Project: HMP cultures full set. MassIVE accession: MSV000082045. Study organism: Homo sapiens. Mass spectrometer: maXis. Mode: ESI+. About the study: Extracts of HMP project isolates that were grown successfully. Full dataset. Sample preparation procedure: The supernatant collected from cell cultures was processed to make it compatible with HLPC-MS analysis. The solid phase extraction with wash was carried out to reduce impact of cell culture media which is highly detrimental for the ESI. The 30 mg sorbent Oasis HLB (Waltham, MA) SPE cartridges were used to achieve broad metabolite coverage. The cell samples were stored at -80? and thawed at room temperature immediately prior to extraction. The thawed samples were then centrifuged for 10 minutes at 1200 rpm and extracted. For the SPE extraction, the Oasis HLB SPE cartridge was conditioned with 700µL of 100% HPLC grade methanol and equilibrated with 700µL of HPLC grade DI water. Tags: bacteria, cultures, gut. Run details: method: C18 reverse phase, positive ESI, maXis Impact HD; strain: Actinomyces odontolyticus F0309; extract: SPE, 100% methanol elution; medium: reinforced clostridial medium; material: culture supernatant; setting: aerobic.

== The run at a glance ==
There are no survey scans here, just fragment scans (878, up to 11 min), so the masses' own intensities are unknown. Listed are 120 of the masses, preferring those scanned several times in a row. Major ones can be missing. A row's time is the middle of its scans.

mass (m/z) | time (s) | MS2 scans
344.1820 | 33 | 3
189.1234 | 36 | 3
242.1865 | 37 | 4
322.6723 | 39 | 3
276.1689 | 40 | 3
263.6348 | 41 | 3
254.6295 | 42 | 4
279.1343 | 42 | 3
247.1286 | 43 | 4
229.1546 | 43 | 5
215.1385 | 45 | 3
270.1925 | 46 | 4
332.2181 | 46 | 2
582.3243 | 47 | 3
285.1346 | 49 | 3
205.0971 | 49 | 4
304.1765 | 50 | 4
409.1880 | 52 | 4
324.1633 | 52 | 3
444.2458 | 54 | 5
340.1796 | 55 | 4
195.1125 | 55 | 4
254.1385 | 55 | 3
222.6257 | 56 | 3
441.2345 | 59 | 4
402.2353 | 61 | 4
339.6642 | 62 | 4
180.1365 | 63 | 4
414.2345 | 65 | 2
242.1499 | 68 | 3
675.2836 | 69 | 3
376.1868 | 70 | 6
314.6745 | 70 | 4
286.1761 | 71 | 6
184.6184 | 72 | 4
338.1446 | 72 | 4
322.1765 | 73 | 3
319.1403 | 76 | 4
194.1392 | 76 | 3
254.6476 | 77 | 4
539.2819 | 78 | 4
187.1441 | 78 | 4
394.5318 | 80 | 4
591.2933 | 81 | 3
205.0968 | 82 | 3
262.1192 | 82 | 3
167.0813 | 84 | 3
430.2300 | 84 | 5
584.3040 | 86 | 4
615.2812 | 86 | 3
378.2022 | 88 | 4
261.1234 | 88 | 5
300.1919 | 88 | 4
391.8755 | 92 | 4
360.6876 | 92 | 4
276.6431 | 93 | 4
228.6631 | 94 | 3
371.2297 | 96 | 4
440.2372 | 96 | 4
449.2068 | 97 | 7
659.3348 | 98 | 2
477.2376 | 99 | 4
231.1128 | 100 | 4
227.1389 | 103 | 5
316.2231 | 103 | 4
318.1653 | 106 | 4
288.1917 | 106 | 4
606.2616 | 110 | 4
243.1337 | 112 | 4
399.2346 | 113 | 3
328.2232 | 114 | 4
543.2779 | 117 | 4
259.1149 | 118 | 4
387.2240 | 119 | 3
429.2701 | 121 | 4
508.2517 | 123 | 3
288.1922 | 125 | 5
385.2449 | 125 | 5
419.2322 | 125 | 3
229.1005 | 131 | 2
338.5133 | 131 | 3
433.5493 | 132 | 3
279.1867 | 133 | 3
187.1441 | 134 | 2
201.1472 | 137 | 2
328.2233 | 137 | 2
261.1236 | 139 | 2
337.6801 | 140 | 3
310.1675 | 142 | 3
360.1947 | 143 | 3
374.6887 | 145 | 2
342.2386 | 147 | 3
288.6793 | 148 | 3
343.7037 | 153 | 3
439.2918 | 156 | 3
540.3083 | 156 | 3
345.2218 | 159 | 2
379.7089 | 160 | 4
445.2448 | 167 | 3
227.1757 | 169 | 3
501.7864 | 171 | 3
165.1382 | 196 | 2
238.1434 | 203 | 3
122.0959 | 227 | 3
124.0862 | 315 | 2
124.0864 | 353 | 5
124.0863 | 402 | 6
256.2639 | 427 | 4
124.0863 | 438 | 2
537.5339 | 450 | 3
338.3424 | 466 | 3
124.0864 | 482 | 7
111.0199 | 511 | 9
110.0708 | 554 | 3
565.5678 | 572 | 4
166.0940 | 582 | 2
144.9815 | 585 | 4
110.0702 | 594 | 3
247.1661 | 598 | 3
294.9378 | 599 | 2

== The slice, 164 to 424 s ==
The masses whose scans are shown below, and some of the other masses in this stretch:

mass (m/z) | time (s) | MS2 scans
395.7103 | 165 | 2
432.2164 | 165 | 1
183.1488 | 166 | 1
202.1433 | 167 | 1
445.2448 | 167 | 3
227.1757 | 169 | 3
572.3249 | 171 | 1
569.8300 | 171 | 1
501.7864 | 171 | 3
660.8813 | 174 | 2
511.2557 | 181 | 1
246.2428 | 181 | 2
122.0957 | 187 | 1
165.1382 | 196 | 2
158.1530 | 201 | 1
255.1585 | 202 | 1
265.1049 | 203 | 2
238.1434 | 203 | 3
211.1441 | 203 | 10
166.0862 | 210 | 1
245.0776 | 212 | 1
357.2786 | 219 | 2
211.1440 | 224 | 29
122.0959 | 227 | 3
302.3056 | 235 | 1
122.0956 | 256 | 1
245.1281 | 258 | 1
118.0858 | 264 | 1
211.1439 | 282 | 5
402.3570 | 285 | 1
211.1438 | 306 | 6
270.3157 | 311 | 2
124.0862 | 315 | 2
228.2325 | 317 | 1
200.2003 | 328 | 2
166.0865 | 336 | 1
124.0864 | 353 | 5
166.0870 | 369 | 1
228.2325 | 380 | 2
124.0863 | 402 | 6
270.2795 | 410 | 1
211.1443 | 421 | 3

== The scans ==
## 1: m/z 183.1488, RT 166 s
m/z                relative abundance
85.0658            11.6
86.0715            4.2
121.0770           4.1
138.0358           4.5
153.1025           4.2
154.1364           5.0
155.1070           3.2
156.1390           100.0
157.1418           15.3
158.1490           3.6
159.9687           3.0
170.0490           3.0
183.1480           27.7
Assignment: Composition C10H19N2O+; not identified further. This scan alone may not settle the call.

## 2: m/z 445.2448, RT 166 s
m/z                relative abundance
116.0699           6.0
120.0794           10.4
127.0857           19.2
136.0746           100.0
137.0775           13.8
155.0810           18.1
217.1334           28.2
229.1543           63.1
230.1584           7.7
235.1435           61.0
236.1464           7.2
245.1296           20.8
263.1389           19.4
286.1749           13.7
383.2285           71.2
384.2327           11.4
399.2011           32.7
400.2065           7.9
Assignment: Losses from the precursor: C2H6O to 399.2011. Small ions: 116.0699 C5H10NO2+.

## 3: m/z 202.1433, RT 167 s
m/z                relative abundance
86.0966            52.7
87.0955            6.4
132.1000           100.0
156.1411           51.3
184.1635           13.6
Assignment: Composition C10H20NO3+; not identified further. This scan alone may not settle the call. Much of the strong signal is not assigned to this ion.

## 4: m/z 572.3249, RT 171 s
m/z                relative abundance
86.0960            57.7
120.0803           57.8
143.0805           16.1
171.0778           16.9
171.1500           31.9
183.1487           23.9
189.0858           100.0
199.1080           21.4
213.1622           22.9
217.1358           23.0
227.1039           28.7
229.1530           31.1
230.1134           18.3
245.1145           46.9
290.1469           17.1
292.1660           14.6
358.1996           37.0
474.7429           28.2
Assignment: Small ions: 143.0805 C6H11N2O2+, 86.0960 C5H12N+.

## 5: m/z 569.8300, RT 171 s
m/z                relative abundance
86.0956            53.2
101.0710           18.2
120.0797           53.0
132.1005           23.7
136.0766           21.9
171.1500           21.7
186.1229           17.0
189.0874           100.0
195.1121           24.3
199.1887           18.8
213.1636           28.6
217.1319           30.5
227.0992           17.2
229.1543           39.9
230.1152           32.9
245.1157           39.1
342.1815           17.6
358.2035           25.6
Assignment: Small ions: 101.0710 C4H9N2O+, 86.0956 C5H12N+.

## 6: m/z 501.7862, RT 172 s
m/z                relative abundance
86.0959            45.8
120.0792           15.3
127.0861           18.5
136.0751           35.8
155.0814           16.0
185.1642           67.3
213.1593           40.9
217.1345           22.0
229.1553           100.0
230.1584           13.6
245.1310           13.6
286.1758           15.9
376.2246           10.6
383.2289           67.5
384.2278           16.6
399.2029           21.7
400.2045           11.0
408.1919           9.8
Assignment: Small ions: 86.0959 C5H12N+.

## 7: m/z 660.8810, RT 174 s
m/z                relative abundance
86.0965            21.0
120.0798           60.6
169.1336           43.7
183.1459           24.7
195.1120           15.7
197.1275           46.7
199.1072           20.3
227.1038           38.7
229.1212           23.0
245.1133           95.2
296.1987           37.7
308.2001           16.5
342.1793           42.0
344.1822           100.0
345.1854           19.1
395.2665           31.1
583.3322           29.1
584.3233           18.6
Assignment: Small ions: 169.1336 C9H17N2O+, 86.0965 C5H12N+.

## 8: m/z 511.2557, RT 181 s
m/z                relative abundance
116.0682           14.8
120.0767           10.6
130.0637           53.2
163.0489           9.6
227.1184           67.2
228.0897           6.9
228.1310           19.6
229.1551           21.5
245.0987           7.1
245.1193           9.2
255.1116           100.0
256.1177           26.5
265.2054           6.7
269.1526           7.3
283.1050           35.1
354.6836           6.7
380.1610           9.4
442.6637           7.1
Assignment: C27H35N4O6+; most likely C27H34N4O6 as [M+H]+. No structure assigned. This scan alone may not settle the call.

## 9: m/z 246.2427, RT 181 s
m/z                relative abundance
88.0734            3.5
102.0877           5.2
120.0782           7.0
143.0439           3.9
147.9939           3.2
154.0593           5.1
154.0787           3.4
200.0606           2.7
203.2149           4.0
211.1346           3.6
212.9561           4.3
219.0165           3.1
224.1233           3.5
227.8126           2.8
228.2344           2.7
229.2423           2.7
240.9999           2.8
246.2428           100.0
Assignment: Best ion formula, uncertain: C14H32NO2+.

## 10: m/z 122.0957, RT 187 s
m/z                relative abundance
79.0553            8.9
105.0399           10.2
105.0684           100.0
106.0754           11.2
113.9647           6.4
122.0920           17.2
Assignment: Losses from the precursor: NH3 to 105.0684. Composition C8H12N+; not identified further. This scan alone may not settle the call.

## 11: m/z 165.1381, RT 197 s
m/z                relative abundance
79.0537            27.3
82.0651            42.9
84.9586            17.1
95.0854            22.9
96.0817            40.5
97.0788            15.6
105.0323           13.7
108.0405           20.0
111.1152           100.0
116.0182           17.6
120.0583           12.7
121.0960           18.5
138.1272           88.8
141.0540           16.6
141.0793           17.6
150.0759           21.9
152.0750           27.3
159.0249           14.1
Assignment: Losses from the precursor: HCN to 138.1272. C10H17N2+; most likely C10H16N2 as [M+H]+. No structure assigned.

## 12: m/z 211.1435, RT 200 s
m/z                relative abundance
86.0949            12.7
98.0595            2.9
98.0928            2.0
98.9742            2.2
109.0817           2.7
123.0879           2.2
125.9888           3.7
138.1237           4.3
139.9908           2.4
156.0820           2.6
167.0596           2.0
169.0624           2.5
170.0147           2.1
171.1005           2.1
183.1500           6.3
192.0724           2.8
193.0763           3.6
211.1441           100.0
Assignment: Composition C11H19N2O2+; not identified further.

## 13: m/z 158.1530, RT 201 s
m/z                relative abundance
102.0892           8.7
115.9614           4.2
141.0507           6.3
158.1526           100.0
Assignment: Losses from the precursor: C4H8 to 102.0892. Composition C9H20NO+; not identified further. This scan alone may not settle the call.

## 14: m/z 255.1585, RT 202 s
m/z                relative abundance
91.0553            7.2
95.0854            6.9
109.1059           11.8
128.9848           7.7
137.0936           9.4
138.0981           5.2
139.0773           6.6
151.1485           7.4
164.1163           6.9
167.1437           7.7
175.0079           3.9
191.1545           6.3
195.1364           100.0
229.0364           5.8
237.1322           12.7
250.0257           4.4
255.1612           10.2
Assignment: Losses from the precursor: C2H4O2 to 195.1364. Composition C14H23O4+; not identified further. This scan alone may not settle the call.

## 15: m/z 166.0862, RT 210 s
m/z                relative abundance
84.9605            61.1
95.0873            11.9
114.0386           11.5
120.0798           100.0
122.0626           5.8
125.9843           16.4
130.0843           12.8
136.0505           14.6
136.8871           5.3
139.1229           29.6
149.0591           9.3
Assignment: [M+H]+ of C9H11NO2; a weak lead is Phenylalanine, NC(Cc1ccccc1)C(=O)O or something close to it. Much of the strong signal is not assigned to this ion.

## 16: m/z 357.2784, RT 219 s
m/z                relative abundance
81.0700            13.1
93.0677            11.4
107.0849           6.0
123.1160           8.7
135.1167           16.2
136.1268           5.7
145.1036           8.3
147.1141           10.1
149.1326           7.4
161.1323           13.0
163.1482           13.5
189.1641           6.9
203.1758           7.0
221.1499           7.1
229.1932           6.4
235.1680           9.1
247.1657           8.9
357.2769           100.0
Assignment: Composition C24H37O2+; not identified further.

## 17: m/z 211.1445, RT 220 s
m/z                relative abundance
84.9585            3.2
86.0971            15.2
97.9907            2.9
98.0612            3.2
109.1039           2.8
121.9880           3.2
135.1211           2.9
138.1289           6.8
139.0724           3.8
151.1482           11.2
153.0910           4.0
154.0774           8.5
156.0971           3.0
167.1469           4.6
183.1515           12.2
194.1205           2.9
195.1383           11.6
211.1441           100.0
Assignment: [M+H]+ of C11H18N2O2; a weak lead is Cyclo(proline-leucine), CC(C)CC1NC(=O)C2CCCN2C1=O or something close to it.

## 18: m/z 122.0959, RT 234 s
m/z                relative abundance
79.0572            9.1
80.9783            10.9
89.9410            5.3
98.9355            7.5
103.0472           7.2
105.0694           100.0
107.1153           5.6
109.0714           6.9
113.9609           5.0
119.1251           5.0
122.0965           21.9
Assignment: Losses from the precursor: NH3 to 105.0694. Composition C8H12N+; not identified further. This scan alone may not settle the call.

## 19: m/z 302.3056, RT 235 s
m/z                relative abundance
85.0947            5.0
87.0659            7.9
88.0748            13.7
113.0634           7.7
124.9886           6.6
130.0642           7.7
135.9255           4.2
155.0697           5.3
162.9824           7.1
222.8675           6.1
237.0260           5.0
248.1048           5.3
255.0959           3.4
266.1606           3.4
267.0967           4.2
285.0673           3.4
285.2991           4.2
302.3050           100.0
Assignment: Best ion formula, uncertain: C18H40NO2+.

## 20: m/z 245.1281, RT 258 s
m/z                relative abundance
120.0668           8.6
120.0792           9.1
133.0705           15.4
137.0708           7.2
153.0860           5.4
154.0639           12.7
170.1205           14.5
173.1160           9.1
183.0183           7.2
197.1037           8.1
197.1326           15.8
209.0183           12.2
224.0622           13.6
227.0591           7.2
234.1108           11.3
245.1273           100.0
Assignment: Losses from the precursor: C3H9NO2 to 154.0639. Composition C14H17N2O2+; not identified further. This scan alone may not settle the call.

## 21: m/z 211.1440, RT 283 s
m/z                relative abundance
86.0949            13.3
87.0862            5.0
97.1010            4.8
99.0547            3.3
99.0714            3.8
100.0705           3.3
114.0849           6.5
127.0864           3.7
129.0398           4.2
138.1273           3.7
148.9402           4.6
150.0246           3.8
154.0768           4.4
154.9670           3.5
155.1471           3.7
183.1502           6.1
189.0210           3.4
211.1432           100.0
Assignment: Composition C11H19N2O2+; not identified further.

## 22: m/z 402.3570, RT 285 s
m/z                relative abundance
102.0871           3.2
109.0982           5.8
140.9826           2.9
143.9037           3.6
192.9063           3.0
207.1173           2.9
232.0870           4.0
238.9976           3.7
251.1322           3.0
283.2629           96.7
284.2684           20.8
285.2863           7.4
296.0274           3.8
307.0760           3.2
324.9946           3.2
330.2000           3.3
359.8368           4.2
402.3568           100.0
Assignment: Best ion formula, uncertain: C23H48NO4+.

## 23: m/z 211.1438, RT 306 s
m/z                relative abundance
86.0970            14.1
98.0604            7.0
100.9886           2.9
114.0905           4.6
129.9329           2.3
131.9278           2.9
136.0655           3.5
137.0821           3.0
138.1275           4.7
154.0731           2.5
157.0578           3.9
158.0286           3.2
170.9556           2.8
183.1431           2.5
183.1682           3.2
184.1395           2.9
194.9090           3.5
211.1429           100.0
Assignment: [M+H]+ of C11H18N2O2; a weak lead is Cyclo(proline-leucine), CC(C)CC1NC(=O)C2CCCN2C1=O or something close to it.

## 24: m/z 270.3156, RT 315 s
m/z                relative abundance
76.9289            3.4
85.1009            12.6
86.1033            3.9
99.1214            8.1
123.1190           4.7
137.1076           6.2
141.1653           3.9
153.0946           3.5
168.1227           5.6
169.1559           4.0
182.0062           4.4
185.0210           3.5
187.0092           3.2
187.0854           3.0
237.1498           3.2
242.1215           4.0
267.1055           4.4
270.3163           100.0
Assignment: Composition C18H40N+; not identified further.

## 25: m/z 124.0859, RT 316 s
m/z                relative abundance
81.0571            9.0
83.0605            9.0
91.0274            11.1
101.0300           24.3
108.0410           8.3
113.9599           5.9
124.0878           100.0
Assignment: Best ion formula, uncertain: C6H10N3+. This scan alone may not settle the call.

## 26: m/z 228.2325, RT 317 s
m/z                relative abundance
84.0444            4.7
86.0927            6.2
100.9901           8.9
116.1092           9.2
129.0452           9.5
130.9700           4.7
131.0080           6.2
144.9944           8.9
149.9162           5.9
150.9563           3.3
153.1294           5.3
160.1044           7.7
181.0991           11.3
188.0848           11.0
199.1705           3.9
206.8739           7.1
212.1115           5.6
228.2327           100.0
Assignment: Best ion formula, uncertain: C14H30NO+. This scan alone may not settle the call.

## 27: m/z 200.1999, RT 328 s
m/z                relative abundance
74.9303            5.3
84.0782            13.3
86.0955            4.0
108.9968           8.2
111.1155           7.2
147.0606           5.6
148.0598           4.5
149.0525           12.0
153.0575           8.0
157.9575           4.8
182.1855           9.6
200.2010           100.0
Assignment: Composition C12H26NO+; not identified further. This scan alone may not settle the call.

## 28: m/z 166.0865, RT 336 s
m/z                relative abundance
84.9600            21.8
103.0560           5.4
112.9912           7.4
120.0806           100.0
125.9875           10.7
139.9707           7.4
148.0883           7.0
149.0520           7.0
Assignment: Likely Phenylalanine, NC(Cc1ccccc1)C(=O)O (C9H11NO2, [M+H]+). This scan alone may not settle the call.
Chance of each structure for C9H11NO2 [M+H]+:
- 0.73 Phenylalanine, NC(Cc1ccccc1)C(=O)O
- 0.27 other

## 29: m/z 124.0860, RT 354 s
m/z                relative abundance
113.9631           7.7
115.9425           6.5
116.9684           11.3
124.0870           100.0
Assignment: Best ion formula, uncertain: C6H10N3+. This scan alone may not settle the call.

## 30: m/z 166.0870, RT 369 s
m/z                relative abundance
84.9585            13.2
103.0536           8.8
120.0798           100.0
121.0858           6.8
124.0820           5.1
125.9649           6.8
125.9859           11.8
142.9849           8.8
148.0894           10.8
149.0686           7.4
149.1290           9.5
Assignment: [M+H]+ of C9H11NO2; best candidate, uncertain: Phenylalanine, NC(Cc1ccccc1)C(=O)O.
Chance of each structure for C9H11NO2 [M+H]+:
- 0.52 Phenylalanine, NC(Cc1ccccc1)C(=O)O
- 0.48 other

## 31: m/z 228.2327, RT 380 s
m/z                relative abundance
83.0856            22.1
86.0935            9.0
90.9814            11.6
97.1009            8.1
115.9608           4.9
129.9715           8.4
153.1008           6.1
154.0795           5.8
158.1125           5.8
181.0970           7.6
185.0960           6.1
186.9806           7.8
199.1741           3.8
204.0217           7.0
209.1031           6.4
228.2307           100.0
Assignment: Best ion formula, uncertain: C14H30NO+.

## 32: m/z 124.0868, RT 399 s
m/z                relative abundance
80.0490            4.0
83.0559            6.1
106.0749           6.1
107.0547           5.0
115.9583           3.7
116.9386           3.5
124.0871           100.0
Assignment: C6H10N3+; most likely C6H9N3 as [M+H]+. No structure assigned.

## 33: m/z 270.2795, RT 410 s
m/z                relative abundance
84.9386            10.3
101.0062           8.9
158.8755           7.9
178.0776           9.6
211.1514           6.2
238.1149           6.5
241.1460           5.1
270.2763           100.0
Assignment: Composition C17H36NO+; not identified further. This scan alone may not settle the call.

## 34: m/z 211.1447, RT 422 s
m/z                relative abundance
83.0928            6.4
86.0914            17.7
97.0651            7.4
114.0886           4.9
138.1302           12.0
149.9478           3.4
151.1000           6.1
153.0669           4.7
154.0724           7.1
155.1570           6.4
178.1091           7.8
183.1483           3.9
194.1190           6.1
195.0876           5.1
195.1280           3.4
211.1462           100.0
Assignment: Losses from the precursor: CO to 183.1483. Small ions: 97.0651 C6H9O+.

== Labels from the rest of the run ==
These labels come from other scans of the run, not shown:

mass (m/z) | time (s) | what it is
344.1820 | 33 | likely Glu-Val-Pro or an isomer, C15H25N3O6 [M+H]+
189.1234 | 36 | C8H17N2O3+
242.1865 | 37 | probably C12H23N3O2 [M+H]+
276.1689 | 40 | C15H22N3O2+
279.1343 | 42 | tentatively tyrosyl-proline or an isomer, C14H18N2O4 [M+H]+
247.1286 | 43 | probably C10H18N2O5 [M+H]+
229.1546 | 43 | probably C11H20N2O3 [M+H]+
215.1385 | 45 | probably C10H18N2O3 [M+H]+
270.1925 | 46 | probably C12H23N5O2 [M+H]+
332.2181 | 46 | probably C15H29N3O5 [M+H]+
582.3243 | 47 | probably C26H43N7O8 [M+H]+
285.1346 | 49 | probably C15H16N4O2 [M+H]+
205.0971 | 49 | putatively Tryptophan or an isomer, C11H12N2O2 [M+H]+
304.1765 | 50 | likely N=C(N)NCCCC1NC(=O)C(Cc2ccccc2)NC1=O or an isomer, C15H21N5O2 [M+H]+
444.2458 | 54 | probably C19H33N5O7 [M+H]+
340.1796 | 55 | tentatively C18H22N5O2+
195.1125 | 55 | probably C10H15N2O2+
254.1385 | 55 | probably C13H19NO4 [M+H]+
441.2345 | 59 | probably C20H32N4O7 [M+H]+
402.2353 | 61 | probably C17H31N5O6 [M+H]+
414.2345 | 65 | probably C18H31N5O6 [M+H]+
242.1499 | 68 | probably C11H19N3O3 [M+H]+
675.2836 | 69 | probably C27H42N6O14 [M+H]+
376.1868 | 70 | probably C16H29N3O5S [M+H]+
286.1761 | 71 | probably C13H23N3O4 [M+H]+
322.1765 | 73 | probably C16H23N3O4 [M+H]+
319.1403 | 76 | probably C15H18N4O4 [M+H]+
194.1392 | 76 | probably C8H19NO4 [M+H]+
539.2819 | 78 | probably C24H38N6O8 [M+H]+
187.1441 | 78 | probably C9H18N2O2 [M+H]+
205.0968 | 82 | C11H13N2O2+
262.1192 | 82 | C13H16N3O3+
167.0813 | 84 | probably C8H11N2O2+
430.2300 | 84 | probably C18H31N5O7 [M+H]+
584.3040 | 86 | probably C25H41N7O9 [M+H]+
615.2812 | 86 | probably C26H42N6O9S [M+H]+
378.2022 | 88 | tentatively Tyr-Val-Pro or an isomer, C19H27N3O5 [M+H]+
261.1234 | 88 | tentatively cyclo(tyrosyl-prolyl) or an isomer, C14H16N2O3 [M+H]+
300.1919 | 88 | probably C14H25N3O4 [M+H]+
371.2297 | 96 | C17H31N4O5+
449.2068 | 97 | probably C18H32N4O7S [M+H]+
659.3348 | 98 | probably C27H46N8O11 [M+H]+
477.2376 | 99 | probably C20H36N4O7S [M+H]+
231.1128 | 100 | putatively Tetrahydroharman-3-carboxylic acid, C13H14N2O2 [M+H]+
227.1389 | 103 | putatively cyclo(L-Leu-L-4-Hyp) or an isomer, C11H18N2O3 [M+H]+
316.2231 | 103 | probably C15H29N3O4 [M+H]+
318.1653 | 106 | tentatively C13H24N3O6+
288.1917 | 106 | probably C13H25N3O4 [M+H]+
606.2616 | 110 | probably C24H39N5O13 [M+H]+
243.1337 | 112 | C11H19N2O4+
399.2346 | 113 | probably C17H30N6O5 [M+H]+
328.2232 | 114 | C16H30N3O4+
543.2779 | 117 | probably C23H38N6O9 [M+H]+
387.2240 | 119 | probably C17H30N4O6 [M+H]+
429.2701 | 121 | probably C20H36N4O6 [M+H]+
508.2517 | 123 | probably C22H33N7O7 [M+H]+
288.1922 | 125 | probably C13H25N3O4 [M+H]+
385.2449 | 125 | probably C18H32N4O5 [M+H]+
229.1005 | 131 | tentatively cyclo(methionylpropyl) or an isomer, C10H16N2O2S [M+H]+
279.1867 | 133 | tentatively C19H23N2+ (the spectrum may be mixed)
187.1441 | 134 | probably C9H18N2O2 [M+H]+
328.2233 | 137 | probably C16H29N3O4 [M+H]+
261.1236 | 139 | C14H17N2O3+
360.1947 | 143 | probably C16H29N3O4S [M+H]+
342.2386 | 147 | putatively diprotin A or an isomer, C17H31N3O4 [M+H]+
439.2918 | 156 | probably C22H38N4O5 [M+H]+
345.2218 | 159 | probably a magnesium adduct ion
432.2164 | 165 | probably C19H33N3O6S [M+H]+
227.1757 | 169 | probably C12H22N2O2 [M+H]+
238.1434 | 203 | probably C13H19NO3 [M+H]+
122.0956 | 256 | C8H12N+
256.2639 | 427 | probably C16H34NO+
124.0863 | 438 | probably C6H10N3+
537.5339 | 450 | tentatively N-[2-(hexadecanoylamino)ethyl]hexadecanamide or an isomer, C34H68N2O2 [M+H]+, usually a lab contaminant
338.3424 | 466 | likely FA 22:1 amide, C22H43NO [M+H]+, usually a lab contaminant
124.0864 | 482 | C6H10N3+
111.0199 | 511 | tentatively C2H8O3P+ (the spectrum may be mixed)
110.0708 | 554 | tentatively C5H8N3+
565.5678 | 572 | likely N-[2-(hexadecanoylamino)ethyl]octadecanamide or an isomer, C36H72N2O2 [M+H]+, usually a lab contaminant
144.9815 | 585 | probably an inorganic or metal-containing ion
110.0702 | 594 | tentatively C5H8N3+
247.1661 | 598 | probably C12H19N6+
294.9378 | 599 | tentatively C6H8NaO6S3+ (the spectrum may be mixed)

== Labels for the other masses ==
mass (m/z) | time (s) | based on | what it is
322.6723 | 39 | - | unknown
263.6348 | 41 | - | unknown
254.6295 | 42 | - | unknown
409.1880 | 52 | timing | probably [2M+H]+ of the molecule that gives 205.0971 (putatively Tryptophan or an isomer)
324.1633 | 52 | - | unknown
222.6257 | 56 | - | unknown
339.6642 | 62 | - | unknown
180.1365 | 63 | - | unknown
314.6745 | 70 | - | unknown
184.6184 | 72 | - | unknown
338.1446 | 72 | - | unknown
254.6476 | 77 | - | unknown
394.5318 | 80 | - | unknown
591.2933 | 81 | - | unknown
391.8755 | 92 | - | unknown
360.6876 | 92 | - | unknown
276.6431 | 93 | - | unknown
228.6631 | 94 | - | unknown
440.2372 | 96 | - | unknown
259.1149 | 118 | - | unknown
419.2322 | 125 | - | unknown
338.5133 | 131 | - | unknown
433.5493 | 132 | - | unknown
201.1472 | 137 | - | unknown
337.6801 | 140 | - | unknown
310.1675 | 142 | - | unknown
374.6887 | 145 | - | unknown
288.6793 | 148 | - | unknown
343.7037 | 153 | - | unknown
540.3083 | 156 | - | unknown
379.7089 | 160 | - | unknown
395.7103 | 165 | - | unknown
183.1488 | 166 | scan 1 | probably C10H19N2O+
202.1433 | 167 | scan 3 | probably C10H20NO3+ (the spectrum may be mixed)
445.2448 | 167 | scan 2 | unknown
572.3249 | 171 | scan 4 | unknown
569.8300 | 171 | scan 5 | unknown
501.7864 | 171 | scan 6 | unknown
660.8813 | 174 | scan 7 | unknown
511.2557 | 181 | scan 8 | probably C27H34N4O6 [M+H]+
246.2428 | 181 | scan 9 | tentatively C14H32NO2+
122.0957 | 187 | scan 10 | probably C8H12N+
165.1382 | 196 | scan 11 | probably C10H16N2 [M+H]+
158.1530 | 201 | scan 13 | probably C9H20NO+
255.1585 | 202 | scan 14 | probably C14H23O4+
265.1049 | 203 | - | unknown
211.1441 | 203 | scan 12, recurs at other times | probably C11H19N2O2+ (perhaps background, or a peak's tail)
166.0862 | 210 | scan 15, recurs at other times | tentatively Phenylalanine or an isomer, C9H11NO2 [M+H]+ (the spectrum may be mixed) (perhaps background, or a peak's tail)
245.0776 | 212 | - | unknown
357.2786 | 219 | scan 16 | probably C24H37O2+
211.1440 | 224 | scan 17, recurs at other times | tentatively Cyclo(proline-leucine) or an isomer, C11H18N2O2 [M+H]+ (perhaps background, or a peak's tail)
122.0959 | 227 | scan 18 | probably C8H12N+
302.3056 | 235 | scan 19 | tentatively C18H40NO2+
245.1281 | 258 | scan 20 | probably C14H17N2O2+
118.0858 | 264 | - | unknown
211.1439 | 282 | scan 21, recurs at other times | probably C11H19N2O2+ (perhaps background, or a peak's tail)
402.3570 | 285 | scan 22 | tentatively C23H48NO4+
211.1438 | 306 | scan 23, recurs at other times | tentatively Cyclo(proline-leucine) or an isomer, C11H18N2O2 [M+H]+ (perhaps background, or a peak's tail)
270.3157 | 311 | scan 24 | probably C18H40N+
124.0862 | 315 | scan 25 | tentatively C6H10N3+
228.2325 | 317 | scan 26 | tentatively C14H30NO+
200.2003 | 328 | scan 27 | probably C12H26NO+
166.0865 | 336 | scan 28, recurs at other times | likely Phenylalanine, C9H11NO2 [M+H]+ (perhaps background, or a peak's tail)
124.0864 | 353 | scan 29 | tentatively C6H10N3+
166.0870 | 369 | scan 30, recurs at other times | tentatively Phenylalanine, C9H11NO2 [M+H]+ (perhaps background, or a peak's tail)
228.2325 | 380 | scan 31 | tentatively C14H30NO+
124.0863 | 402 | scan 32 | probably C6H9N3 [M+H]+
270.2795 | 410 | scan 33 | probably C17H36NO+
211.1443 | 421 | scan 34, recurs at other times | unknown (perhaps background, or a peak's tail)
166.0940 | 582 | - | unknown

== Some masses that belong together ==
- At 49 s, 2 masses probably come from one molecule, putatively Tryptophan or an isomer (C11H12N2O2): 205.0971 [M+H]+ and 409.1880 [2M+H]+.